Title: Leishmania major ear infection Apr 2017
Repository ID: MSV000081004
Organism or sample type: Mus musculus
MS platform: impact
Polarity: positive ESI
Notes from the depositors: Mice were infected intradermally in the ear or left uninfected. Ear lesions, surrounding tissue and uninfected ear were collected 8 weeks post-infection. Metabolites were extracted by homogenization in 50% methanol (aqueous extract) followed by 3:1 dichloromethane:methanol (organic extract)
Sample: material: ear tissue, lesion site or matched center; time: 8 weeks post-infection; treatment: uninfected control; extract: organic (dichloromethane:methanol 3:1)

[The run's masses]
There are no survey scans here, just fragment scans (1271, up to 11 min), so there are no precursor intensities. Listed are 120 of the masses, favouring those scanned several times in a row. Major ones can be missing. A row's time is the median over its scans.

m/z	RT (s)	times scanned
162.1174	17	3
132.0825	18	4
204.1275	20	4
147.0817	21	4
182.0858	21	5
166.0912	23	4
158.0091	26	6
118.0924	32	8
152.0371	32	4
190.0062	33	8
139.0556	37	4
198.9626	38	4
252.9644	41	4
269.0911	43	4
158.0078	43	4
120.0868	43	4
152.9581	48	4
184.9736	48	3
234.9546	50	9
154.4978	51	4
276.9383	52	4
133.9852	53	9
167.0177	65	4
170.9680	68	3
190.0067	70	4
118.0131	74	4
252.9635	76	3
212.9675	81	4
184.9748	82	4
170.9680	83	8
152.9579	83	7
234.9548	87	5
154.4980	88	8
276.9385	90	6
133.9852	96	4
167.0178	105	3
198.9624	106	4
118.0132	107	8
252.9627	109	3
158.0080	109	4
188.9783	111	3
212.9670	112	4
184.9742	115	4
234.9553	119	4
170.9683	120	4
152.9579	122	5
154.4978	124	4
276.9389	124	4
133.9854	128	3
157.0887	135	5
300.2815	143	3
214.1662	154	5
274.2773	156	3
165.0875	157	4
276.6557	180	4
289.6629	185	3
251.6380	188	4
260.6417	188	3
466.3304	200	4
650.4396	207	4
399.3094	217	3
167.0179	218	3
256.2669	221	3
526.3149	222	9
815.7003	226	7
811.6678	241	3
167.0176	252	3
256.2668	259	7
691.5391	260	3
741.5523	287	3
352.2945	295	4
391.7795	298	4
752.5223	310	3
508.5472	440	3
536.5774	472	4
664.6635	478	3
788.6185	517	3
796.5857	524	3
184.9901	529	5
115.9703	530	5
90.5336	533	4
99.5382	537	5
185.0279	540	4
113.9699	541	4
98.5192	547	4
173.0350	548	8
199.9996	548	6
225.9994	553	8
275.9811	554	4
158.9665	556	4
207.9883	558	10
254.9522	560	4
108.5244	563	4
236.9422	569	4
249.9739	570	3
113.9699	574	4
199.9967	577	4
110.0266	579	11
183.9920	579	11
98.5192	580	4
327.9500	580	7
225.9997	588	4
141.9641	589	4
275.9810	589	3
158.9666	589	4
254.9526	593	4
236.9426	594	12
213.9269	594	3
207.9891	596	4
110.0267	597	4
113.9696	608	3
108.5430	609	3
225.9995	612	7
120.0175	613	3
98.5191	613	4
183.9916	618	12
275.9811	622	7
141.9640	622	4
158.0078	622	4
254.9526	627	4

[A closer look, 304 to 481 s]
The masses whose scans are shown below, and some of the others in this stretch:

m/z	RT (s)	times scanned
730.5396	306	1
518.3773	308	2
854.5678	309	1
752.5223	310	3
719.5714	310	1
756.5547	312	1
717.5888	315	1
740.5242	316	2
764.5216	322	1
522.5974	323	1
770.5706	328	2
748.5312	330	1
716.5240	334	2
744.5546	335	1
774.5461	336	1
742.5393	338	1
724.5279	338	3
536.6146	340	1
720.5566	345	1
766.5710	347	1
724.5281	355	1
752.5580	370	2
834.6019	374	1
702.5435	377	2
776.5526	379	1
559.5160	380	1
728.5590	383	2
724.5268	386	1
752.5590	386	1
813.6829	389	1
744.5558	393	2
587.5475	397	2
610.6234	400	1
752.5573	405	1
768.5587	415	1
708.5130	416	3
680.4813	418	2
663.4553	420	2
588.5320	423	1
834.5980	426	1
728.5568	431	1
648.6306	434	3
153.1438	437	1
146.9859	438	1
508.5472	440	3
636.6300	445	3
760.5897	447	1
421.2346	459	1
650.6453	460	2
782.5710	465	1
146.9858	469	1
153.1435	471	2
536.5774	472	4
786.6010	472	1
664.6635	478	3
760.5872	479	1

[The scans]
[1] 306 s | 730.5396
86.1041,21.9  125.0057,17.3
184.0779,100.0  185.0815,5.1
Ion C40H77NO8P+, likely [M+H]+ of C40H76NO8P; structure open. (p = 0.93). Class: Glycerophospholipids.
Peak formulas, by exact mass:
  m/z 184.0779 C12H10NO+

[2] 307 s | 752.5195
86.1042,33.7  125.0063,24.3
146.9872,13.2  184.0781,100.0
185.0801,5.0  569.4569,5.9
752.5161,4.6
Appears at about the same time as scan 1, and the two masses fit one molecule, C40H76NO8P, as [M+H]+ there and [M+Na]+ here. The ion is then C40H76NNaO8P+.
Peak formulas, by exact mass:
  m/z 752.5161 precursor
  m/z 184.0781 C12H10NO+

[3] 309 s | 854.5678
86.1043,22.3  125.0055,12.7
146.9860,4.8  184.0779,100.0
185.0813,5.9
Ion C50H81NO8P+, likely [M+H]+ of C50H80NO8P; structure open. (p = 0.93). Class: Glycerophospholipids.
Peak formulas, by exact mass:
  m/z 184.0779 C12H10NO+
  m/z 146.9860 C4H4O4P+

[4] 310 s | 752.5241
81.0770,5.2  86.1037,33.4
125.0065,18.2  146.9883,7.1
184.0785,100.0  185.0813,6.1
Comes out with scan 1, and together they fit one molecule, C40H76NO8P, as [M+H]+ there and [M+Na]+ here. That would make the ion C40H76NNaO8P+.

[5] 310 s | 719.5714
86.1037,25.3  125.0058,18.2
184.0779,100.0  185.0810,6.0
Tentative composition C39H80N2O7P+. (p = 0.74).
Peak formulas, by exact mass:
  m/z 184.0779 C12H10NO+

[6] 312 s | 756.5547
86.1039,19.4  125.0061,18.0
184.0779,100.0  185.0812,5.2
Ion C42H79NO8P+, likely [M+H]+ of C42H78NO8P; structure open. (p = 0.95). Class: Glycerophospholipids.
Peak formulas, by exact mass:
  m/z 184.0779 C12H10NO+

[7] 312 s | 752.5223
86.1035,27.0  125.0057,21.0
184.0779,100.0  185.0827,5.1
Appears at about the same time as scan 1, and the two masses fit one molecule, C40H76NO8P, as [M+H]+ there and [M+Na]+ here. From this scan alone: Tentatively the lipid PC 34:5 (C42H74NO8P, [M+H]+). A better scan would help confirm this. (p = 0.69).
Peak formulas, by exact mass:
  m/z 184.0779 C12H10NO+

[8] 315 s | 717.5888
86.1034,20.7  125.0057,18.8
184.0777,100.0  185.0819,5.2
Likely the lipid SM 35:1;O2 (C40H81N2O6P, [M+H]+). (p = 0.82).
Peak formulas, by exact mass:
  m/z 184.0777 C12H10NO+

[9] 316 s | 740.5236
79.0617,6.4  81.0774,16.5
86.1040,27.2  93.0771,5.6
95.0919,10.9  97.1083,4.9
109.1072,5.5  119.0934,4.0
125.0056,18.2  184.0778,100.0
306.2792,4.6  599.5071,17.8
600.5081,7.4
The ion is C41H75NO8P+. (p = 1.00). Class: Glycerophospholipids.
Peak formulas, by exact mass:
  m/z 599.5071 C39H67O4+
  m/z 306.2792 C20H36NO+
  m/z 184.0778 C12H10NO+

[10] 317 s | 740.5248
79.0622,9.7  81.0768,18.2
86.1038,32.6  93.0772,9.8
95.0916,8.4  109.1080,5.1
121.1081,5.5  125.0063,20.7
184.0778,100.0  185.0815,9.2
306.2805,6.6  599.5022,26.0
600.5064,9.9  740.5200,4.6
The ion is C41H75NO8P+. (p = 0.92). Class: Glycerophospholipids.
Peak formulas, by exact mass:
  m/z 740.5200 precursor
  m/z 306.2805 C20H36NO+
  m/z 184.0778 C12H10NO+

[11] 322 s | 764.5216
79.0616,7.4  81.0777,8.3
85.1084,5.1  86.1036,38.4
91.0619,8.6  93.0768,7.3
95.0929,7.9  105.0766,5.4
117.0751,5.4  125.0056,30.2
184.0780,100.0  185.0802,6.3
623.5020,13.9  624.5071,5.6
The ion is C43H75NO8P+. (p = 0.98). Class: Glycerophospholipids.
Peak formulas, by exact mass:
  m/z 184.0780 C12H10NO+

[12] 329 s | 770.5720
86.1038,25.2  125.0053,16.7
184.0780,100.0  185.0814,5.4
Ion C43H81NO8P+, likely [M+H]+ of C43H80NO8P; structure open. (p = 0.91). Class: Glycerophospholipids. A better scan would help confirm this.
Peak formulas, by exact mass:
  m/z 184.0780 C12H10NO+

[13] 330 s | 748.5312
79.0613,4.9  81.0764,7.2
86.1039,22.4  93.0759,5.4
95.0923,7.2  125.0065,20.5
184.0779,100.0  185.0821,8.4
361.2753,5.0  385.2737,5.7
Tentative composition C43H75NO7P+. (p = 0.82). Class: Glycerophospholipids. A better scan would help confirm this.
Peak formulas, by exact mass:
  m/z 361.2753 C23H37O3+
  m/z 184.0779 C12H10NO+

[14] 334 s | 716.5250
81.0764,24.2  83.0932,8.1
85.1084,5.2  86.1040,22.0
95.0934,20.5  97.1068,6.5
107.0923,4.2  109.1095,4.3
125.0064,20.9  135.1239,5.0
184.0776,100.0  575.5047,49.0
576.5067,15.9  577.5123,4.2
The ion is C39H75NO8P+. (p = 0.99). Class: Glycerophospholipids.
Peak formulas, by exact mass:
  m/z 575.5047 C37H67O4+
  m/z 184.0776 C12H10NO+

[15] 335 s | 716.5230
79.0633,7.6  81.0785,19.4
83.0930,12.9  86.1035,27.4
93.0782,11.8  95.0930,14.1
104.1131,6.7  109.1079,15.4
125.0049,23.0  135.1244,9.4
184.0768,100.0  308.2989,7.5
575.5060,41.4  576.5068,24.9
The ion is C39H75NO8P+. (p = 1.00). Class: Glycerophospholipids.
Peak formulas, by exact mass:
  m/z 575.5060 C37H67O4+
  m/z 308.2989 C20H38NO+
  m/z 184.0768 C12H10NO+

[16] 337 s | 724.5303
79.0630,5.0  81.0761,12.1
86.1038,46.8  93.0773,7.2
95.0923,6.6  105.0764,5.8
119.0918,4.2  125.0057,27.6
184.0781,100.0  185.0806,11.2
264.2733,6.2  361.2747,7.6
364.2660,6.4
Ion C41H75NO7P+, likely [M+H]+ of C41H74NO7P; structure open. (p = 0.75). Class: Glycerophospholipids.
Peak formulas, by exact mass:
  m/z 361.2747 C23H37O3+
  m/z 184.0781 C12H10NO+

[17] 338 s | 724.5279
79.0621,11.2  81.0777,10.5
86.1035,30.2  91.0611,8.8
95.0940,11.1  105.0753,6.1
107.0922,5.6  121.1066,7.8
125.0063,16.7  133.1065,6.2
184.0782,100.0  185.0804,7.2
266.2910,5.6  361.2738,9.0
Tentative composition C41H75NO7P+.
Peak formulas, by exact mass:
  m/z 361.2738 C23H37O3+
  m/z 184.0782 C12H10NO+

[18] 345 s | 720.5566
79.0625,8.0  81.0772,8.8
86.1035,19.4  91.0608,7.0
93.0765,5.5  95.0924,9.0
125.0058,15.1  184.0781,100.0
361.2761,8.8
Likely the lipid PC 31:0 (C39H78NO8P, [M+H]+). (p = 0.75).
Peak formulas, by exact mass:
  m/z 361.2761 C23H37O3+
  m/z 184.0781 C12H10NO+

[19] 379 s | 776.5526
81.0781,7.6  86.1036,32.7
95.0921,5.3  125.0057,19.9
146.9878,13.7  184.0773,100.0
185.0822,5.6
Tentative composition C45H79NO7P+. A better scan would help confirm this. (p = 0.69).
Peak formulas, by exact mass:
  m/z 184.0773 C12H10NO+

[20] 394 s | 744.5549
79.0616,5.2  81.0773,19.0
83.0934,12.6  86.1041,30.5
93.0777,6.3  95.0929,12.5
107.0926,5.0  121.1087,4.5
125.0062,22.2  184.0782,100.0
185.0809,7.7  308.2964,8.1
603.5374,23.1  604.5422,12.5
The ion is C41H79NO8P+. (p = 0.96). Class: Glycerophospholipids.
Peak formulas, by exact mass:
  m/z 604.5422 C35H75NO4P+
  m/z 603.5374 C39H71O4+
  m/z 308.2964 C20H38NO+
  m/z 184.0782 C12H10NO+

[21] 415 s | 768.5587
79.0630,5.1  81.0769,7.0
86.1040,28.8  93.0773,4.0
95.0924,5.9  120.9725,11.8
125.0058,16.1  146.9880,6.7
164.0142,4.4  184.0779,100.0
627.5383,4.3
Tentative composition C43H79NO8P+.
Peak formulas, by exact mass:
  m/z 627.5383 C41H71O4+
  m/z 184.0779 C12H10NO+

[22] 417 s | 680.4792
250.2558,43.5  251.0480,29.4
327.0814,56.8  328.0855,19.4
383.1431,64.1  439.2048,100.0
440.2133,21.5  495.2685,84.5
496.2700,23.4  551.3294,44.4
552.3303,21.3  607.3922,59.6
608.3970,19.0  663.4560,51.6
The ion is C42H67NO4P+. (p = 0.94). Class: Organic phosphoric acids and derivatives.
Peak formulas, by exact mass:
  m/z 663.4560 C42H64O4P+ loss of NH3
  m/z 607.3922 C38H56O4P+ loss of C4H11N
  m/z 551.3294 C34H48O4P+
  m/z 495.2685 C30H40O4P+
  m/z 439.2048 C26H32O4P+
  m/z 383.1431 C22H24O4P+
  m/z 251.0480 C12H12O4P+
  m/z 250.2558 C17H32N+

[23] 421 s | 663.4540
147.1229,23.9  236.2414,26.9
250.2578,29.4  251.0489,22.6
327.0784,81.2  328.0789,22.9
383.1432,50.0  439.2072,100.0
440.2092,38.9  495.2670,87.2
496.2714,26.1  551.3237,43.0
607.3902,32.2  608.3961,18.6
Likely Tris(2,4-di-tert-butylphenyl)phosphate, CC(C)(C)c1ccc(OP(=O)(Oc2ccc(C(C)(C)C)cc2C(C)(C)C)Oc2ccc(C(C)(C)C)cc2C(C)(C)C)c(C(C)(C)C)c1 (C42H63O4P, [M+H]+). (p = 0.79). Class: Organic phosphoric acids and derivatives.
Chance of each structure for C42H63O4P [M+H]+:
  0.79 Tris(2,4-di-tert-butylphenyl)phosphate, CC(C)(C)c1ccc(OP(=O)(Oc2ccc(C(C)(C)C)cc2C(C)(C)C)Oc2ccc(C(C)(C)C)cc2C(C)(C)C)c(C(C)(C)C)c1
  0.21 something else
Peak formulas, by exact mass:
  m/z 607.3902 C38H56O4P+ loss of C4H8
  m/z 495.2670 C30H40O4P+
  m/z 439.2072 C26H32O4P+
  m/z 383.1432 C22H24O4P+
  m/z 327.0784 C18H16O4P+

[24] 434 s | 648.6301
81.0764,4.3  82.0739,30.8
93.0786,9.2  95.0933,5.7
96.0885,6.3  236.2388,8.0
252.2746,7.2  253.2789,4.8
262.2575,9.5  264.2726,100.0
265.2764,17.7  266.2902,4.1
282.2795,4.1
Lipid: Cer 18:1;O2/24:1 (C42H81NO3, [M+H]+). Double-bond positions are not determined.
Peak formulas, by exact mass:
  m/z 282.2795 C18H36NO+
  m/z 236.2388 C16H30N+

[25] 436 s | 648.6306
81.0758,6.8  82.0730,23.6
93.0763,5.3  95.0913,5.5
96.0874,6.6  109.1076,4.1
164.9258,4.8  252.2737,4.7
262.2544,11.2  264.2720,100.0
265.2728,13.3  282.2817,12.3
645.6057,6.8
[M+H]+ of Cer 18:1;O2/24:1, C42H81NO3 (rule-based lipid annotation).
Peak formulas, by exact mass:
  m/z 282.2817 C18H36NO+
  m/z 264.2720 C18H34N+
  m/z 262.2544 C18H32N+

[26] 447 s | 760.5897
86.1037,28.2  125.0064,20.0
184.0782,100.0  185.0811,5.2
Ion C42H83NO8P+, likely [M+H]+ of C42H82NO8P; structure open. (p = 0.94). Class: Glycerophospholipids.
Peak formulas, by exact mass:
  m/z 184.0782 C12H10NO+

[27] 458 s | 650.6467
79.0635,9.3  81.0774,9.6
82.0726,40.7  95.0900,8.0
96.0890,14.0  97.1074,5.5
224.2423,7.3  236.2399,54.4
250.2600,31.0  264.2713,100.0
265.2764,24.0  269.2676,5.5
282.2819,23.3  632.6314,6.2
Lipid: Cer 42:1;O2 (C42H83NO3, [M+H]+). Sum composition; the individual chains are not resolved.
Peak formulas, by exact mass:
  m/z 282.2819 C18H36NO+
  m/z 264.2713 C18H34N+
  m/z 236.2399 C16H30N+

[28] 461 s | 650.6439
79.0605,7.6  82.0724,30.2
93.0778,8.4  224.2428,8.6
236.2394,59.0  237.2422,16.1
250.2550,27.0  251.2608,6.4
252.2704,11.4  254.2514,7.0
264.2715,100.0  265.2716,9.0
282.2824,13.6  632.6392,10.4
Fragments are those of a ceramide. Mass fits Cer 42:1;O2, C42H83NO3, as [M+H]+. Sum composition; the individual chains are not resolved.
Peak formulas, by exact mass:
  m/z 632.6392 C42H82NO2+ loss of H2O
  m/z 282.2824 C18H36NO+
  m/z 264.2715 C18H34N+
  m/z 252.2704 C17H34N+
  m/z 250.2550 C17H32N+
  m/z 236.2394 C16H30N+

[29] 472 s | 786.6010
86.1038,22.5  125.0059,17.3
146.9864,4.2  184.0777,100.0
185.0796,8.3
The ion is C44H85NO8P+. (p = 1.00). Class: Glycerophospholipids.
Peak formulas, by exact mass:
  m/z 184.0777 C12H10NO+

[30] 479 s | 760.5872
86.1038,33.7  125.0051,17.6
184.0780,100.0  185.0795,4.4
Ion C42H83NO8P+, likely [M+H]+ of C42H82NO8P; structure open. (p = 0.88). Class: Glycerophospholipids. A better scan would help confirm this.
Peak formulas, by exact mass:
  m/z 184.0780 C12H10NO+

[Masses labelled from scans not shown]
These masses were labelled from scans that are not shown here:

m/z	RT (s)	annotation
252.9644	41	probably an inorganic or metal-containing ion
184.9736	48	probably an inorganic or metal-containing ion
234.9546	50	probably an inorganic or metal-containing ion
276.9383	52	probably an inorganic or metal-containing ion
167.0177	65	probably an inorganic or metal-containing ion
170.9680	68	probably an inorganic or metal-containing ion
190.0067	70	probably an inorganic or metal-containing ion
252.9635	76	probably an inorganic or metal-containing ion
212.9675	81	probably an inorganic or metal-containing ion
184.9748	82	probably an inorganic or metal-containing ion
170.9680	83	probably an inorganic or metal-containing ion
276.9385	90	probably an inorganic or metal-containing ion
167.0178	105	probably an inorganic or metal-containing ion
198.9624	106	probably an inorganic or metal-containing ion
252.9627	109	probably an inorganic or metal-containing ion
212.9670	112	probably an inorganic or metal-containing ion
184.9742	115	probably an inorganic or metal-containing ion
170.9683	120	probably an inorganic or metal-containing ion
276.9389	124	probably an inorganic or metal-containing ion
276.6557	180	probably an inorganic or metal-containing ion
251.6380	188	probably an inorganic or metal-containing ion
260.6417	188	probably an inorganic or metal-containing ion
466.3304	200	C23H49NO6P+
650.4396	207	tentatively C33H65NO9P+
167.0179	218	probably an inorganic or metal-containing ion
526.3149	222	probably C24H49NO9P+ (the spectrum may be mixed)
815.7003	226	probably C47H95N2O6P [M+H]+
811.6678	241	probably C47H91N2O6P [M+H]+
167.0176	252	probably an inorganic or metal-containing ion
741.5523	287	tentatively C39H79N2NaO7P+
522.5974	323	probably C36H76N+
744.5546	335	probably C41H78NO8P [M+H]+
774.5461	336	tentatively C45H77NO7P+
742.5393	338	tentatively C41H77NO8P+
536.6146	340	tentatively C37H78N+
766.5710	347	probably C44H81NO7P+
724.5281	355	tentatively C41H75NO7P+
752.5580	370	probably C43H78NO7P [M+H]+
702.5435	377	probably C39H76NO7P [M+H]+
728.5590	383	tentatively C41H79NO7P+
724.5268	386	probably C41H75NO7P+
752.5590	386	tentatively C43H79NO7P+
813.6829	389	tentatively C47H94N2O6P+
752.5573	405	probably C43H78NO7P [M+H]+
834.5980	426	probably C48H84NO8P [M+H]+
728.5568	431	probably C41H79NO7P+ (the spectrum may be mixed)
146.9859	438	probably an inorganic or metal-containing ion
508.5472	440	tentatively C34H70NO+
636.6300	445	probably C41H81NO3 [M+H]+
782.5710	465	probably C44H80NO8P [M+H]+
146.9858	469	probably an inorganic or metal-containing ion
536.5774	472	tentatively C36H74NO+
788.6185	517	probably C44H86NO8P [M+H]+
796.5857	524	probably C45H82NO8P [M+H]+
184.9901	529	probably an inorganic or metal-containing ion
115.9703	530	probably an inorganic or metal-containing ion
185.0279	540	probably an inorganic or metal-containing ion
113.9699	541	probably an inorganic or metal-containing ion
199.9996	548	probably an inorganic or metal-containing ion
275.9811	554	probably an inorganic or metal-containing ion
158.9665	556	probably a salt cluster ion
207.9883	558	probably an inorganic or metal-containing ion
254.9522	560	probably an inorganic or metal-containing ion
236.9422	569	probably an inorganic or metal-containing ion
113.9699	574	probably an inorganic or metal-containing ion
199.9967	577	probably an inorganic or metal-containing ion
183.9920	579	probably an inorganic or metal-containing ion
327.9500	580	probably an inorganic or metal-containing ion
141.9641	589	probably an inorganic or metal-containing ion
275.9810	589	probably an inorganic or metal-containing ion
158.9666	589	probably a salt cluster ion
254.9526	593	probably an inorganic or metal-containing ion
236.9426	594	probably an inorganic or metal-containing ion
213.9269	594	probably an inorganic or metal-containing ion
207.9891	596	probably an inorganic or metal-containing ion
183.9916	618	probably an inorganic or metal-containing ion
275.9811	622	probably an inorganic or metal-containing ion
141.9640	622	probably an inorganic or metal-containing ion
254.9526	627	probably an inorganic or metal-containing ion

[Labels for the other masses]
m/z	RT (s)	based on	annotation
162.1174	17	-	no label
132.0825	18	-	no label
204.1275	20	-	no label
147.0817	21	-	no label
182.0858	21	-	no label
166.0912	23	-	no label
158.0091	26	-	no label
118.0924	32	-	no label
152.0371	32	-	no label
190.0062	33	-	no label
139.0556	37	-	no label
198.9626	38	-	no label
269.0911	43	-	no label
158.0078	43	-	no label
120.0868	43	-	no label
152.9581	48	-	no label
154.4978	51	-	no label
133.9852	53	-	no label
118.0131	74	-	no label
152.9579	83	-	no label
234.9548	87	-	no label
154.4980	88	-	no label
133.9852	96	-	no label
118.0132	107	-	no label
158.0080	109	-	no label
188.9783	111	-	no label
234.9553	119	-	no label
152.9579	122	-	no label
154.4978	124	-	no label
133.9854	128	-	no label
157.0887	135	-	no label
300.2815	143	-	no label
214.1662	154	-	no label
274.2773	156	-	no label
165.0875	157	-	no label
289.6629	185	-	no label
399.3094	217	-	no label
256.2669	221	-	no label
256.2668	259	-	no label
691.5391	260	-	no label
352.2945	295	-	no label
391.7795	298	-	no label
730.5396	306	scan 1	probably C40H76NO8P [M+H]+
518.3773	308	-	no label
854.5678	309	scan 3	probably C50H80NO8P [M+H]+
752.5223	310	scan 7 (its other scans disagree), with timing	tentatively PC 34:5, C42H74NO8P [M+H]+, though it may just be [M+Na]+ of the molecule that gives 730.5396 (C40H76NO8P)
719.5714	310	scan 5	tentatively C39H80N2O7P+
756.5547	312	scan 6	probably C42H78NO8P [M+H]+
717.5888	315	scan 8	likely SM 35:1;O2, C40H81N2O6P [M+H]+
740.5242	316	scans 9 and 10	C41H75NO8P+
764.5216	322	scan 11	C43H75NO8P+
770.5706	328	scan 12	probably C43H80NO8P [M+H]+
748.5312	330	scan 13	tentatively C43H75NO7P+
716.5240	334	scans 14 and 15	C39H75NO8P+
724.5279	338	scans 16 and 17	probably C41H74NO7P [M+H]+
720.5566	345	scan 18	likely PC 31:0, C39H78NO8P [M+H]+
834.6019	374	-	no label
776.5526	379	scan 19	tentatively C45H79NO7P+
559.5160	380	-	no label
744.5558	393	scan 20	C41H79NO8P+
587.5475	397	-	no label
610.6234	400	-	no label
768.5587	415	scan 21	tentatively C43H79NO8P+
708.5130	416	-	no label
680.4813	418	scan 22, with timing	probably [M+NH4]+ of the molecule that gives 663.4553 (likely Tris(2,4-di-tert-butylphenyl)phosphate), usually a lab contaminant
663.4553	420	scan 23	likely Tris(2,4-di-tert-butylphenyl)phosphate, C42H63O4P [M+H]+, usually a lab contaminant
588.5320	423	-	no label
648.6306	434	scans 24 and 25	Cer 18:1;O2/24:1, C42H81NO3 [M+H]+
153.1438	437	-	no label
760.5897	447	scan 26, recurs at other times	probably C42H82NO8P [M+H]+ (perhaps background, or a peak's tail)
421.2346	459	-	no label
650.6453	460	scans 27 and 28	Cer 42:1;O2, C42H83NO3 [M+H]+
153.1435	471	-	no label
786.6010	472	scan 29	C44H85NO8P+
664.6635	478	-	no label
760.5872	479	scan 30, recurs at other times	probably C42H82NO8P [M+H]+ (perhaps background, or a peak's tail)
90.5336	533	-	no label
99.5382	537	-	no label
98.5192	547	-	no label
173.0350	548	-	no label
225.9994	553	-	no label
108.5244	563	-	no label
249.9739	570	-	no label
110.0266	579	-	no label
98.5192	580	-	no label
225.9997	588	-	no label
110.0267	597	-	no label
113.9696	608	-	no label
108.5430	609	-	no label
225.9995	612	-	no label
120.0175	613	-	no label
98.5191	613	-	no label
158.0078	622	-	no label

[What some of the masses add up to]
- At 420 s, 2 masses probably come from one molecule, likely Tris(2,4-di-tert-butylphenyl)phosphate (C42H63O4P), usually a lab contaminant: 663.4553 [M+H]+ and 680.4813 [M+NH4]+.